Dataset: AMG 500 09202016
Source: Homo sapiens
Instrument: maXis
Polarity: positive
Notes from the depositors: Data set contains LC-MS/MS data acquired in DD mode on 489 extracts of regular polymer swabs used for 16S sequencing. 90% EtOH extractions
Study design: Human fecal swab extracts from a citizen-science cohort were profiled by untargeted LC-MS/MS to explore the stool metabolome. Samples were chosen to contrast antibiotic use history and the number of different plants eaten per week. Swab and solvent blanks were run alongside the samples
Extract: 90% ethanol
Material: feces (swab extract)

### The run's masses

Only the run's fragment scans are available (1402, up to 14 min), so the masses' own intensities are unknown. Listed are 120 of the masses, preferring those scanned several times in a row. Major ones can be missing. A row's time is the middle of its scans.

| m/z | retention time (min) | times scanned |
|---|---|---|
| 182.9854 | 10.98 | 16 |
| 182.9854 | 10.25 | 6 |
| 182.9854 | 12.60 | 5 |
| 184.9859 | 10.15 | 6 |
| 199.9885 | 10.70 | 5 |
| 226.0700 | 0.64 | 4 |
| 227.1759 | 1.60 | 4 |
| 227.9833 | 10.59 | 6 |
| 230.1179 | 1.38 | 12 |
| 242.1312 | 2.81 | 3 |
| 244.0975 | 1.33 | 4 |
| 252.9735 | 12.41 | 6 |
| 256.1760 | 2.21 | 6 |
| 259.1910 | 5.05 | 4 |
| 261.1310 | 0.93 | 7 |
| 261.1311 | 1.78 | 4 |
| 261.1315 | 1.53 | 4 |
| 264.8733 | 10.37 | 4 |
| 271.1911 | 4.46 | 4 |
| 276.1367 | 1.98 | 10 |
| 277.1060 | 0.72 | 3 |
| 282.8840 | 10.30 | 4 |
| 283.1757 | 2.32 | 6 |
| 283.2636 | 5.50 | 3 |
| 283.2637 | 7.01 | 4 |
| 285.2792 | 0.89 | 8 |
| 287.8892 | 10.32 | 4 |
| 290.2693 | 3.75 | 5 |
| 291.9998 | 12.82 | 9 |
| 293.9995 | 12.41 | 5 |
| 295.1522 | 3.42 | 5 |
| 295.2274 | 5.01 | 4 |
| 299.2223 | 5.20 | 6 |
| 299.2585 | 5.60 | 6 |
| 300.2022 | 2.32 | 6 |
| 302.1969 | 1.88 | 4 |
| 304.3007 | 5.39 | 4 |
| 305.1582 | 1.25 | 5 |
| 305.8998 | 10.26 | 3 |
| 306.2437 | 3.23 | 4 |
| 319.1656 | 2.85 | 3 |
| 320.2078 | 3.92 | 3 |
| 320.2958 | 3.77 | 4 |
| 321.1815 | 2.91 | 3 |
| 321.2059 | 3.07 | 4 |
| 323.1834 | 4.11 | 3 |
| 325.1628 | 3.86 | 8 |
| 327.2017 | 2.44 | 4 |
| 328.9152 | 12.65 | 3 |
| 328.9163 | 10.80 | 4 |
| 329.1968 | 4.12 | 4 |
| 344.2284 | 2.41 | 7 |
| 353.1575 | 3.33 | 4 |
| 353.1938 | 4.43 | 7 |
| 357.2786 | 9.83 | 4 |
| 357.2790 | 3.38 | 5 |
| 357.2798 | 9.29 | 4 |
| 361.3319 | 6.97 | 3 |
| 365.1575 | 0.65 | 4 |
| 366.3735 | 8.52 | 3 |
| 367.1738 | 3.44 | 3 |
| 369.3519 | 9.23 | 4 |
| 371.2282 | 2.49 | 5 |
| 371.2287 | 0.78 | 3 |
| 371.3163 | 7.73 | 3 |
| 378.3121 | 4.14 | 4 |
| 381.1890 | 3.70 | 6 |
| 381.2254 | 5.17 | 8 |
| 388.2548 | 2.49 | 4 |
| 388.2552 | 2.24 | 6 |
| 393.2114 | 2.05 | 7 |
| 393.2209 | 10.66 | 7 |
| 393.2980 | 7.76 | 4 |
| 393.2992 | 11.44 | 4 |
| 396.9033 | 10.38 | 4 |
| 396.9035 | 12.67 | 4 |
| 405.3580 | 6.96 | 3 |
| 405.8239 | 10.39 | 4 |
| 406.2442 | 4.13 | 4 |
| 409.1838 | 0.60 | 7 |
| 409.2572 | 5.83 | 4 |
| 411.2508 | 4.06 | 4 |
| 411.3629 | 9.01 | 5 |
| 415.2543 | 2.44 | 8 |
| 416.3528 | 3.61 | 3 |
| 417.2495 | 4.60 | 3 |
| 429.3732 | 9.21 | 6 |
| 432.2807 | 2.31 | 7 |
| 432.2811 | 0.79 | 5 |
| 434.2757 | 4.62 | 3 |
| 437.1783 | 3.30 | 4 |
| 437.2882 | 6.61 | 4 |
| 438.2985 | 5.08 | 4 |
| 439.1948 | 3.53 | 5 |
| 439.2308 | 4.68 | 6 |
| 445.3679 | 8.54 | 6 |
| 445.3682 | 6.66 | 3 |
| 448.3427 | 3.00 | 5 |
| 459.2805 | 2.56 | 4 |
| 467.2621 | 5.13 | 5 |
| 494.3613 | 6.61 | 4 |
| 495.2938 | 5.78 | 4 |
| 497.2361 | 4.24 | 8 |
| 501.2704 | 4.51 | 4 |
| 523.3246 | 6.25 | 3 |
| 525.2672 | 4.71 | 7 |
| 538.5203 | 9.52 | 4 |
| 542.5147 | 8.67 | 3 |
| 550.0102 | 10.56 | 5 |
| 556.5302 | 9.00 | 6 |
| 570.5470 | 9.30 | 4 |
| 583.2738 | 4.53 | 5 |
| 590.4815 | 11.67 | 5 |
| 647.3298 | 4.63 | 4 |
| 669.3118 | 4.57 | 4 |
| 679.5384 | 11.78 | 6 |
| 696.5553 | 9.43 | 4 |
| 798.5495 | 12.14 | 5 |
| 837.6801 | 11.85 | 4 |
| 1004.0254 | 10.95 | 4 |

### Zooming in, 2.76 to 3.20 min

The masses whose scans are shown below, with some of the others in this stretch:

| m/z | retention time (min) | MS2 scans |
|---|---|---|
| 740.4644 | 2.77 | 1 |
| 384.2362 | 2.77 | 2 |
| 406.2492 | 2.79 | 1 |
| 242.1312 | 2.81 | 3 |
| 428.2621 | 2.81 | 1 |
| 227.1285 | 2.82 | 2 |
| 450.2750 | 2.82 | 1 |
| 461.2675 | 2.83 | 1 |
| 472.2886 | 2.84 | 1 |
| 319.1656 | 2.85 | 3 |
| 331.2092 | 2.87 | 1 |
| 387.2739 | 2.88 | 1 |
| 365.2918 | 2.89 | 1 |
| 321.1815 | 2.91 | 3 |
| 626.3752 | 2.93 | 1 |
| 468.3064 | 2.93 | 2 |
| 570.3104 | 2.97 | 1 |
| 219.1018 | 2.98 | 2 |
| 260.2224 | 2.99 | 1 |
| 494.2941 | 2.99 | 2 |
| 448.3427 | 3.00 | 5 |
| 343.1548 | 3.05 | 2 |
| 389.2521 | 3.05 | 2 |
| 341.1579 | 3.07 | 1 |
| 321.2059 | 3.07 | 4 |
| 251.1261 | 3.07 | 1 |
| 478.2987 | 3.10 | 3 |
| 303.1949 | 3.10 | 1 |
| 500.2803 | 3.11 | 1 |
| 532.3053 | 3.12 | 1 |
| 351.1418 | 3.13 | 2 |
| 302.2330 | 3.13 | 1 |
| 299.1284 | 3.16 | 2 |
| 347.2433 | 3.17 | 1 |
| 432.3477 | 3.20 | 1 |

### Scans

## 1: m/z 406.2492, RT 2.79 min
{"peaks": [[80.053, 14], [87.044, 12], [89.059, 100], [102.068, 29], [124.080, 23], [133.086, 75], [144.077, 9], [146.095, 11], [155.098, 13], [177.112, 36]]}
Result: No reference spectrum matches. Formula: undetermined. Low-mass fragments fit 133.086 C6H13O3+, 89.059 C4H9O2+, 87.044 C4H7O2+. Possible markers: 133.086 (polyethylene glycol unit), 89.059 (polyethylene glycol unit).

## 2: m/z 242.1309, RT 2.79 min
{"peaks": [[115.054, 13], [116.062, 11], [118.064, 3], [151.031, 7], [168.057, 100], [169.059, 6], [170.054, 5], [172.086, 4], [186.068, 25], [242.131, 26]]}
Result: Best structure, with high confidence: threo-Dihydrobupropion, CC(NC(C)(C)C)C(O)c1cccc(Cl)c1 (C13H20ClNO, [M+H]+). Confidence 0.93. Class: Benzene and substituted derivatives.
Peak assignments: m/z 242.131 precursor | m/z 186.068 C9H13ClNO+ from *NC(C)C(O)c1cccc(Cl)c1 | m/z 168.057 C9H11ClN+ (C4H10O lost) | m/z 116.062 C9H8+• | m/z 115.054 C9H7+
Chance of each structure for C13H20ClNO [M+H]+: threo-Dihydrobupropion, CC(NC(C)(C)C)C(O)c1cccc(Cl)c1: 93% | not listed: 7%

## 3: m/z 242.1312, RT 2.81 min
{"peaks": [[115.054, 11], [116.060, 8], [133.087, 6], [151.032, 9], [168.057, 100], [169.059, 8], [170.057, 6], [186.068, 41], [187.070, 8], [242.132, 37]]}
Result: Best structure, with high confidence: threo-Dihydrobupropion, CC(NC(C)(C)C)C(O)c1cccc(Cl)c1 (C13H20ClNO, [M+H]+). Confidence 0.93.
Peak assignments: m/z 242.132 precursor | m/z 186.068 C9H13ClNO+ from *NC(C)C(O)c1cccc(Cl)c1 | m/z 168.057 C9H11ClN+ (C4H10O lost) | m/z 115.054 C9H7+
Chance of each structure for C13H20ClNO [M+H]+: threo-Dihydrobupropion, CC(NC(C)(C)C)C(O)c1cccc(Cl)c1: 93% | not listed: 7%

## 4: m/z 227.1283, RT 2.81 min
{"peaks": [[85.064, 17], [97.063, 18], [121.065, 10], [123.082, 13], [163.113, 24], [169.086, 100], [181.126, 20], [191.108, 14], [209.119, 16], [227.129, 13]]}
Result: The ion is C12H19O4+. Confidence 0.97.
Peak assignments: m/z 227.129 precursor | m/z 169.086 C9H13O3+ (C3H6O lost) | m/z 121.065 C8H9O+ (C4H10O3 lost) | m/z 85.064 C5H9O+ (C7H10O3 lost)

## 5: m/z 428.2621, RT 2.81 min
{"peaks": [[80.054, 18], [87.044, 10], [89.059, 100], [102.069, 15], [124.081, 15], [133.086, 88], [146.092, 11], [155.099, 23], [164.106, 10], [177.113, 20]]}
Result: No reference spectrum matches. Formula: undetermined. Low-mass fragments fit 146.092 C5H12N3O2+, 133.086 C6H13O3+, 89.059 C4H9O2+, 87.044 C4H7O2+. Possible markers: 133.086 (polyethylene glycol unit), 89.059 (polyethylene glycol unit).

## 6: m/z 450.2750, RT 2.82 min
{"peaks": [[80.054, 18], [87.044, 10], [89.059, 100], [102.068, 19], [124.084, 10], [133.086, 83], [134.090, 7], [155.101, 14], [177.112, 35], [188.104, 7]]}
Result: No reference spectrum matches. Formula: undetermined. Low-mass fragments fit 133.086 C6H13O3+, 89.059 C4H9O2+, 87.044 C4H7O2+. Possible markers: 133.086 (polyethylene glycol unit), 89.059 (polyethylene glycol unit).

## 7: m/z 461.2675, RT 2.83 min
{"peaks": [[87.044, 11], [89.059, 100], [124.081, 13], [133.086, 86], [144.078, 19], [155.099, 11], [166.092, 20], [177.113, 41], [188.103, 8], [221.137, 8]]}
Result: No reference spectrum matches. Formula: undetermined. Low-mass fragments fit 133.086 C6H13O3+, 89.059 C4H9O2+, 87.044 C4H7O2+. Possible markers: 133.086 (polyethylene glycol unit), 89.059 (polyethylene glycol unit).

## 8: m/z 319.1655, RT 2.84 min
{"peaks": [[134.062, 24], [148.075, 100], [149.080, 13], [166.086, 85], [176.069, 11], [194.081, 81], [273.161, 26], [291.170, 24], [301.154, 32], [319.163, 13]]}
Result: Ion C17H23N2O4+, likely [M+H]+ of C17H22N2O4; structure open. Confidence 0.94.
Peak assignments: m/z 319.163 precursor | m/z 301.154 C17H21N2O3+ (H2O lost) | m/z 291.170 C16H23N2O3+ (CO lost) | m/z 194.081 C10H12NO3+ (C7H11NO lost) | m/z 166.086 C9H12NO2+ (C8H11NO2 lost) | m/z 148.075 C9H10NO+ (C8H13NO3 lost)

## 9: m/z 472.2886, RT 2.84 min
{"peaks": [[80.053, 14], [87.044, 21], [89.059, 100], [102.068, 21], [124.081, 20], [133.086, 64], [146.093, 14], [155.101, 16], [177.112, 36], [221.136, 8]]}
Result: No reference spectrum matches. Formula: undetermined. Low-mass fragments fit 133.086 C6H13O3+, 89.059 C4H9O2+, 87.044 C4H7O2+. Possible markers: 133.086 (polyethylene glycol unit), 89.059 (polyethylene glycol unit).

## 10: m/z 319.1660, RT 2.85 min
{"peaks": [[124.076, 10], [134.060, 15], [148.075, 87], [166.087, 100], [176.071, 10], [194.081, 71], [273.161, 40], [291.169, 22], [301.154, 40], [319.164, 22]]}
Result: Ion C17H23N2O4+, likely [M+H]+ of C17H22N2O4; structure open. Confidence 0.95.
Peak assignments: m/z 319.164 precursor | m/z 301.154 C17H21N2O3+ (H2O lost) | m/z 291.169 C16H23N2O3+ (CO lost) | m/z 273.161 C16H21N2O2+ (CH2O2 lost) | m/z 194.081 C10H12NO3+ (C7H11NO lost) | m/z 176.071 C10H10NO2+ (C7H13NO2 lost) | m/z 166.087 C9H12NO2+ (C8H11NO2 lost) | m/z 148.075 C9H10NO+ (C8H13NO3 lost) | m/z 134.060 C8H8NO+ (C9H15NO3 lost) | m/z 124.076 C7H10NO+ (C10H13NO3 lost)

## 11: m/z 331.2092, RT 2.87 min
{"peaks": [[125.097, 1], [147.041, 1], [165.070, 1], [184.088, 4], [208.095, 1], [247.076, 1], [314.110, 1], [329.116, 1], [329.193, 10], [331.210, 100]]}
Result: The ion is C15H32NaO6+. This ion alone may not settle the call.

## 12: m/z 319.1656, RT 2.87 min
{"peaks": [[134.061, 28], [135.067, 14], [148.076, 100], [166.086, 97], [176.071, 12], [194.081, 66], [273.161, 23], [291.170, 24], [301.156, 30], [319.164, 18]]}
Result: Ion C17H23N2O4+, likely [M+H]+ of C17H22N2O4; structure open. Confidence 0.93.
Peak assignments: m/z 319.164 precursor | m/z 301.156 C17H21N2O3+ (H2O lost) | m/z 291.170 C16H23N2O3+ (CO lost) | m/z 273.161 C16H21N2O2+ (CH2O2 lost) | m/z 194.081 C10H12NO3+ (C7H11NO lost) | m/z 176.071 C10H10NO2+ (C7H13NO2 lost) | m/z 166.086 C9H12NO2+ (C8H11NO2 lost) | m/z 148.076 C9H10NO+ (C8H13NO3 lost)

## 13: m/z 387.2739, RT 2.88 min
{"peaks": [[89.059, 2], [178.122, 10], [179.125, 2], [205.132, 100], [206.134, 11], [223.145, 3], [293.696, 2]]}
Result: The ion is C20H36N4NaO2+. Confidence 0.98.
Peak assignments: m/z 205.132 C10H18N2NaO+ (C10H18N2O lost) | m/z 178.122 C11H16NO+

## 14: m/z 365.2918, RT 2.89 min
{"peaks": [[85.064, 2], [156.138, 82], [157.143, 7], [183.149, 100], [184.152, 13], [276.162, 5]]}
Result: The ion is C20H37N4O2+. Confidence 0.97.
Peak assignments: m/z 183.149 C10H19N2O+ (C10H18N2O lost) | m/z 156.138 C9H18NO+

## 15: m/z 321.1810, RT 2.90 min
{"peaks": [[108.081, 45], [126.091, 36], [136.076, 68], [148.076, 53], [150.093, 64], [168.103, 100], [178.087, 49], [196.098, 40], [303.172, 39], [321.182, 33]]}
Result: The ion is C17H25N2O4+. A better scan would help confirm this.

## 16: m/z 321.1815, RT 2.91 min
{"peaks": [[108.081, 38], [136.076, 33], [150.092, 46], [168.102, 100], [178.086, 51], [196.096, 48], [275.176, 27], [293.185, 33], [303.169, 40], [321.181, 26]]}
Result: Ion C17H25N2O4+, likely [M+H]+ of C17H24N2O4; structure open. Confidence 0.88.
Peak assignments: m/z 321.181 precursor | m/z 303.169 C17H23N2O3+ (H2O lost) | m/z 293.185 C16H25N2O3+ (CO lost) | m/z 275.176 C16H23N2O2+ (CH2O2 lost) | m/z 196.096 C10H14NO3+ (C7H11NO lost) | m/z 178.086 C10H12NO2+ (C7H13NO2 lost) | m/z 168.102 C9H14NO2+ (C8H11NO2 lost) | m/z 136.076 C8H10NO+ (C9H15NO3 lost) | m/z 108.081 C7H10N+

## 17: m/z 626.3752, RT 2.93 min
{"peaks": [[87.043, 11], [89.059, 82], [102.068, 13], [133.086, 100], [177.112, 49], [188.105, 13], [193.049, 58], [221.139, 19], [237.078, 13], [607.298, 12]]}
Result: Tentative composition C29H56NO13+. This ion alone may not settle the call. Confidence 0.59.
Peak assignments: m/z 237.078 C15H11NO2+• | m/z 221.139 C10H21O5+ | m/z 193.049 C10H9O4+ | m/z 177.112 C8H17O4+ | m/z 133.086 C6H13O3+ | m/z 89.059 C4H9O2+

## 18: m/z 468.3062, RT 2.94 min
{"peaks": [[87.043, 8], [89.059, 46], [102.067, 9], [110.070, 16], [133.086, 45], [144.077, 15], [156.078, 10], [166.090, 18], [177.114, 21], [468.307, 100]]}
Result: Tentative composition C24H42N3O6+. A better scan would help confirm this. Confidence 0.71.
Peak assignments: m/z 468.307 precursor | m/z 144.077 C5H10N3O2+ | m/z 110.070 C5H8N3+ | m/z 102.067 C3H8N3O+

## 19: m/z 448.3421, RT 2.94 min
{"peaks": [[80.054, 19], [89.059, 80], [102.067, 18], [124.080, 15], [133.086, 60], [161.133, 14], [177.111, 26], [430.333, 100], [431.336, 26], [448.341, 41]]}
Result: The ion is C27H46NO4+. Confidence 0.91. Class: Steroids and steroid derivatives.
Peak assignments: m/z 448.341 precursor | m/z 161.133 C12H17+

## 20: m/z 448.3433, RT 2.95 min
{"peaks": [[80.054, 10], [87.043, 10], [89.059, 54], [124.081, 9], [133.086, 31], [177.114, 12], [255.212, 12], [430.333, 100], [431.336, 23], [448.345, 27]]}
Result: The ion is C27H46NO4+. Confidence 0.91. Class: Steroids and steroid derivatives.
Peak assignments: m/z 448.345 precursor | m/z 430.333 C27H44NO3+ (H2O lost) | m/z 87.043 C4H7O2+

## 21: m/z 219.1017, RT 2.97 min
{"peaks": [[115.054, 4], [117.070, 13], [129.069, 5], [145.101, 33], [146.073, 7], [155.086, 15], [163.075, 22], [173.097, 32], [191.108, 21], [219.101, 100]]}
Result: The ion is C13H15O3+. Confidence 1.00. Class: Phenylpropanoic acids.
Peak assignments: m/z 219.101 precursor | m/z 163.075 C10H11O2+ (C3H4O lost) | m/z 155.086 C12H11+ (CH2O2 + H2O lost) | m/z 146.073 C10H10O+• | m/z 145.101 C11H13+ (C2H2O3 lost) | m/z 129.069 C10H9+ (C3H6O3 lost) | m/z 117.070 C9H9+ (C4H6O3 lost) | m/z 115.054 C9H7+ (C4H8O3 lost)

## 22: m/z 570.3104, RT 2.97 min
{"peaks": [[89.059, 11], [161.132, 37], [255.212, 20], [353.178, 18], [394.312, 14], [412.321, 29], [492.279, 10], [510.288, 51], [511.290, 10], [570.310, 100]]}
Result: Ion C29H48NO8S+, likely [M+H]+ of C29H47NO8S; structure open. Confidence 0.91. Class: Steroids and steroid derivatives.
Peak assignments: m/z 570.310 precursor | m/z 510.288 C27H44NO6S+ (C2H4O2 lost) | m/z 492.279 C27H42NO5S+ (C2H6O3 lost) | m/z 412.321 C27H42NO2+ (C2H6O6S lost) | m/z 353.178 C19H29O4S+ | m/z 161.132 C12H17+

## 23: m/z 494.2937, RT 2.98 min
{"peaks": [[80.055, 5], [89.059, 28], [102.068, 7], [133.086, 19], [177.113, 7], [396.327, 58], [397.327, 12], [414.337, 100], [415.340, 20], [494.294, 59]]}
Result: Ion C27H44NO5S+, likely [M+H]+ of C27H43NO5S; structure open. Confidence 0.77.
Peak assignments: m/z 494.294 precursor | m/z 414.337 C27H44NO2+ (SO3 lost) | m/z 396.327 C27H42NO+ (H2O4S lost)

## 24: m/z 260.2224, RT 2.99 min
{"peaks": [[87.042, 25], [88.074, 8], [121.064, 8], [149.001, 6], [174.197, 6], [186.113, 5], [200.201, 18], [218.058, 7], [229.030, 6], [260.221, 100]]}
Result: Tentative composition C14H30NO3+.

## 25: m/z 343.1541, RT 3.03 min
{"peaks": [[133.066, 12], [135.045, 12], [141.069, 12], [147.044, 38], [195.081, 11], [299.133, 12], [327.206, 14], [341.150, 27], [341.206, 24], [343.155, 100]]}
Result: Tentative composition C20H23O5+.

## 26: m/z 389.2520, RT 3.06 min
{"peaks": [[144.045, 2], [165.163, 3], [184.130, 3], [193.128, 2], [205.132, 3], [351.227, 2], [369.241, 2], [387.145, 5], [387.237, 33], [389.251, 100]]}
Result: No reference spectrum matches. Formula: undetermined. Low-mass fragments fit 165.163 C12H21+.

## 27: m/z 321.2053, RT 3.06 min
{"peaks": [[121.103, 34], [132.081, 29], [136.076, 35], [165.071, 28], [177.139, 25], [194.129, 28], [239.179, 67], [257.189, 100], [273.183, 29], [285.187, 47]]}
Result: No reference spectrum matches. Formula: undetermined. Neutral losses: CH2O2 + H2O to 257.189. Low-mass fragments fit 132.081 C9H10N+.

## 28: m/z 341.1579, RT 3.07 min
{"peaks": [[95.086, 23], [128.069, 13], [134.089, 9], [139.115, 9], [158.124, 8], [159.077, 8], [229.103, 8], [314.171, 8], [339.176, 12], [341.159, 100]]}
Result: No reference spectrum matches. Formula: undetermined. Low-mass fragments fit 159.077 C6H11N2O3+, 95.086 C7H11+.

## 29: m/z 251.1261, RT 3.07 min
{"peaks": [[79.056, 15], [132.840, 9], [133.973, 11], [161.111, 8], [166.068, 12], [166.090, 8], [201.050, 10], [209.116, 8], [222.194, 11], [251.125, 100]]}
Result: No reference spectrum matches. Formula: undetermined. Neutral losses: C2H2O to 209.116.

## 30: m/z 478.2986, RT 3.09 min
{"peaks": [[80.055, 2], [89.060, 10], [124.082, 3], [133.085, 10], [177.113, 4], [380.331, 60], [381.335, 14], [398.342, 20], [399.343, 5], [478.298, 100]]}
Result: Tentative composition C27H44NO4S+. A better scan would help confirm this. Confidence 0.79.
Peak assignments: m/z 478.298 precursor | m/z 398.342 C27H44NO+ (SO3 lost) | m/z 380.331 C27H42N+ (H2O4S lost)

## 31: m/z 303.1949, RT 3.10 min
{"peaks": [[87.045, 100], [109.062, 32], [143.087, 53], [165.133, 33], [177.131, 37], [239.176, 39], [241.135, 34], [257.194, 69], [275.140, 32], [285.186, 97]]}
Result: Tentative composition C19H27O3+. A better scan would help confirm this. Some main peaks are unassigned, so the spectrum may be mixed.

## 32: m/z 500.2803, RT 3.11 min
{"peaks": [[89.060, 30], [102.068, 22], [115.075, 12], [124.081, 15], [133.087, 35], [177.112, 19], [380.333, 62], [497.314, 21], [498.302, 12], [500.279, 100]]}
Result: Tentative composition C27H43NNaO4S+. This ion alone may not settle the call. Confidence 0.78.
Peak assignments: m/z 500.279 precursor | m/z 115.075 C6H11O2+

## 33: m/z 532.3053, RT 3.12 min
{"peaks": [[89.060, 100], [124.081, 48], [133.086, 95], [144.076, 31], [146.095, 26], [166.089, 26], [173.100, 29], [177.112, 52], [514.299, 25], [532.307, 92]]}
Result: Tentative composition C26H47NO8P+. The call may need more than this one scan. Confidence 0.70.
Peak assignments: m/z 532.307 precursor | m/z 177.112 C8H17O4+ | m/z 133.086 C6H13O3+ | m/z 89.060 C4H9O2+

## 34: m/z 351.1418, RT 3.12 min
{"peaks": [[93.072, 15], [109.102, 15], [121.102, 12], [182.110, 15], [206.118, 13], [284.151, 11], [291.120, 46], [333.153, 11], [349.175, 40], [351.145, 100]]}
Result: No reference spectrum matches. Formula: undetermined. Neutral losses: C2H4O2 to 291.120. Low-mass fragments fit 121.102 C9H13+.

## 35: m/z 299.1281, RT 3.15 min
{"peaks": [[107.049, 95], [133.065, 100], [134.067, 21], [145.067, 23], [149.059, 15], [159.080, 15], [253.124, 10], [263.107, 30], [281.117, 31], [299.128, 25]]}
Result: Likely Enterolactone, O=C1OCC(Cc2cccc(O)c2)C1Cc1cccc(O)c1 (C18H18O4, [M+H]+). Confidence 0.86.
Peak assignments: m/z 299.128 precursor | m/z 281.117 C18H17O3+ (H2O lost) | m/z 263.107 C18H15O2+ (2 H2O lost) | m/z 159.080 C11H11O+ (C7H8O3 lost) | m/z 149.059 C9H9O2+ (C9H10O2 lost) | m/z 133.065 C9H9O+ (C9H10O3 lost) | m/z 107.049 C7H7O+ from *Cc1cccc(O)c1
Chance of each structure for C18H18O4 [M+H]+: Enterolactone, O=C1OCC(Cc2cccc(O)c2)C1Cc1cccc(O)c1: 86% | not listed: 14%

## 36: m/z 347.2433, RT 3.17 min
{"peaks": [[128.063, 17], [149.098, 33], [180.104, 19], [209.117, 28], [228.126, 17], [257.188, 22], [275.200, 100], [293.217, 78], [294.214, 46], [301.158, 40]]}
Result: Ion C18H35O6+, likely [M+H]+ of C18H34O6; structure open. Some main peaks are unassigned, so the spectrum may be mixed.

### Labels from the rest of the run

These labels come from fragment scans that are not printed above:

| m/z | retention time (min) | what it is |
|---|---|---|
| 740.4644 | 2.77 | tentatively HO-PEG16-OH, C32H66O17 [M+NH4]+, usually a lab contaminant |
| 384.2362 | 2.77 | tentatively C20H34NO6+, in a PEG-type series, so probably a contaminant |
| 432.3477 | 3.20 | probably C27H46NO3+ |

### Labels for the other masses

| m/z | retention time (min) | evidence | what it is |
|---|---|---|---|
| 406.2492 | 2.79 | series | probably a PEG-type polymer or detergent, in a series with steps of C2H4O |
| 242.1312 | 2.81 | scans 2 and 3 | threo-Dihydrobupropion, C13H20ClNO [M+H]+ |
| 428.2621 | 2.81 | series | probably a PEG-type polymer or detergent, in a series with steps of C2H4O |
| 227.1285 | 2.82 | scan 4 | C12H19O4+ |
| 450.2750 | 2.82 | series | probably a PEG-type polymer or detergent, in a series with steps of C2H4O |
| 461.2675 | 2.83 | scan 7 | unknown |
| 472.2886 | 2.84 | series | probably a PEG-type polymer or detergent, in a series with steps of C2H4O |
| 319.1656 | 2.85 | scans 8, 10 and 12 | probably C17H22N2O4 [M+H]+ |
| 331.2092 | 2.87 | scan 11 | probably C15H32NaO6+ |
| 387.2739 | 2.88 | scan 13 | C20H36N4NaO2+ |
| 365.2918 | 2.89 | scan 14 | C20H37N4O2+ |
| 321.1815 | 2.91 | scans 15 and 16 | probably C17H24N2O4 [M+H]+ |
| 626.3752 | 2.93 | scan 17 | tentatively C29H56NO13+ |
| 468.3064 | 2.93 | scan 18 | tentatively C24H42N3O6+ |
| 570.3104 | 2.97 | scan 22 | probably C29H47NO8S [M+H]+ |
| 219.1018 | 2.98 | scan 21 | C13H15O3+ |
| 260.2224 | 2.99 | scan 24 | tentatively C14H30NO3+ |
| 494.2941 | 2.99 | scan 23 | probably C27H43NO5S [M+H]+ |
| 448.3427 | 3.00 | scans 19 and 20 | C27H46NO4+ |
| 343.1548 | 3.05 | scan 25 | tentatively C20H23O5+ |
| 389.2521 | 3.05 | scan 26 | unknown |
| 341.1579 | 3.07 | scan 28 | unknown |
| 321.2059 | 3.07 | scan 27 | unknown |
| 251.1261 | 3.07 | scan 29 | unknown |
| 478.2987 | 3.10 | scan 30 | tentatively C27H44NO4S+ |
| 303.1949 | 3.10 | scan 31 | tentatively C19H27O3+ (the spectrum may be mixed) |
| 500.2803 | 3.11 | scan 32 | tentatively C27H43NNaO4S+ |
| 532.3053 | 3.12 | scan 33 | tentatively C26H47NO8P+ |
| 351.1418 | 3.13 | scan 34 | unknown |
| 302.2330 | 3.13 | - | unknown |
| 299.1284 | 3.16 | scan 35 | likely Enterolactone, C18H18O4 [M+H]+ |
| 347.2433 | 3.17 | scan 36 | probably C18H34O6 [M+H]+ (the spectrum may be mixed) |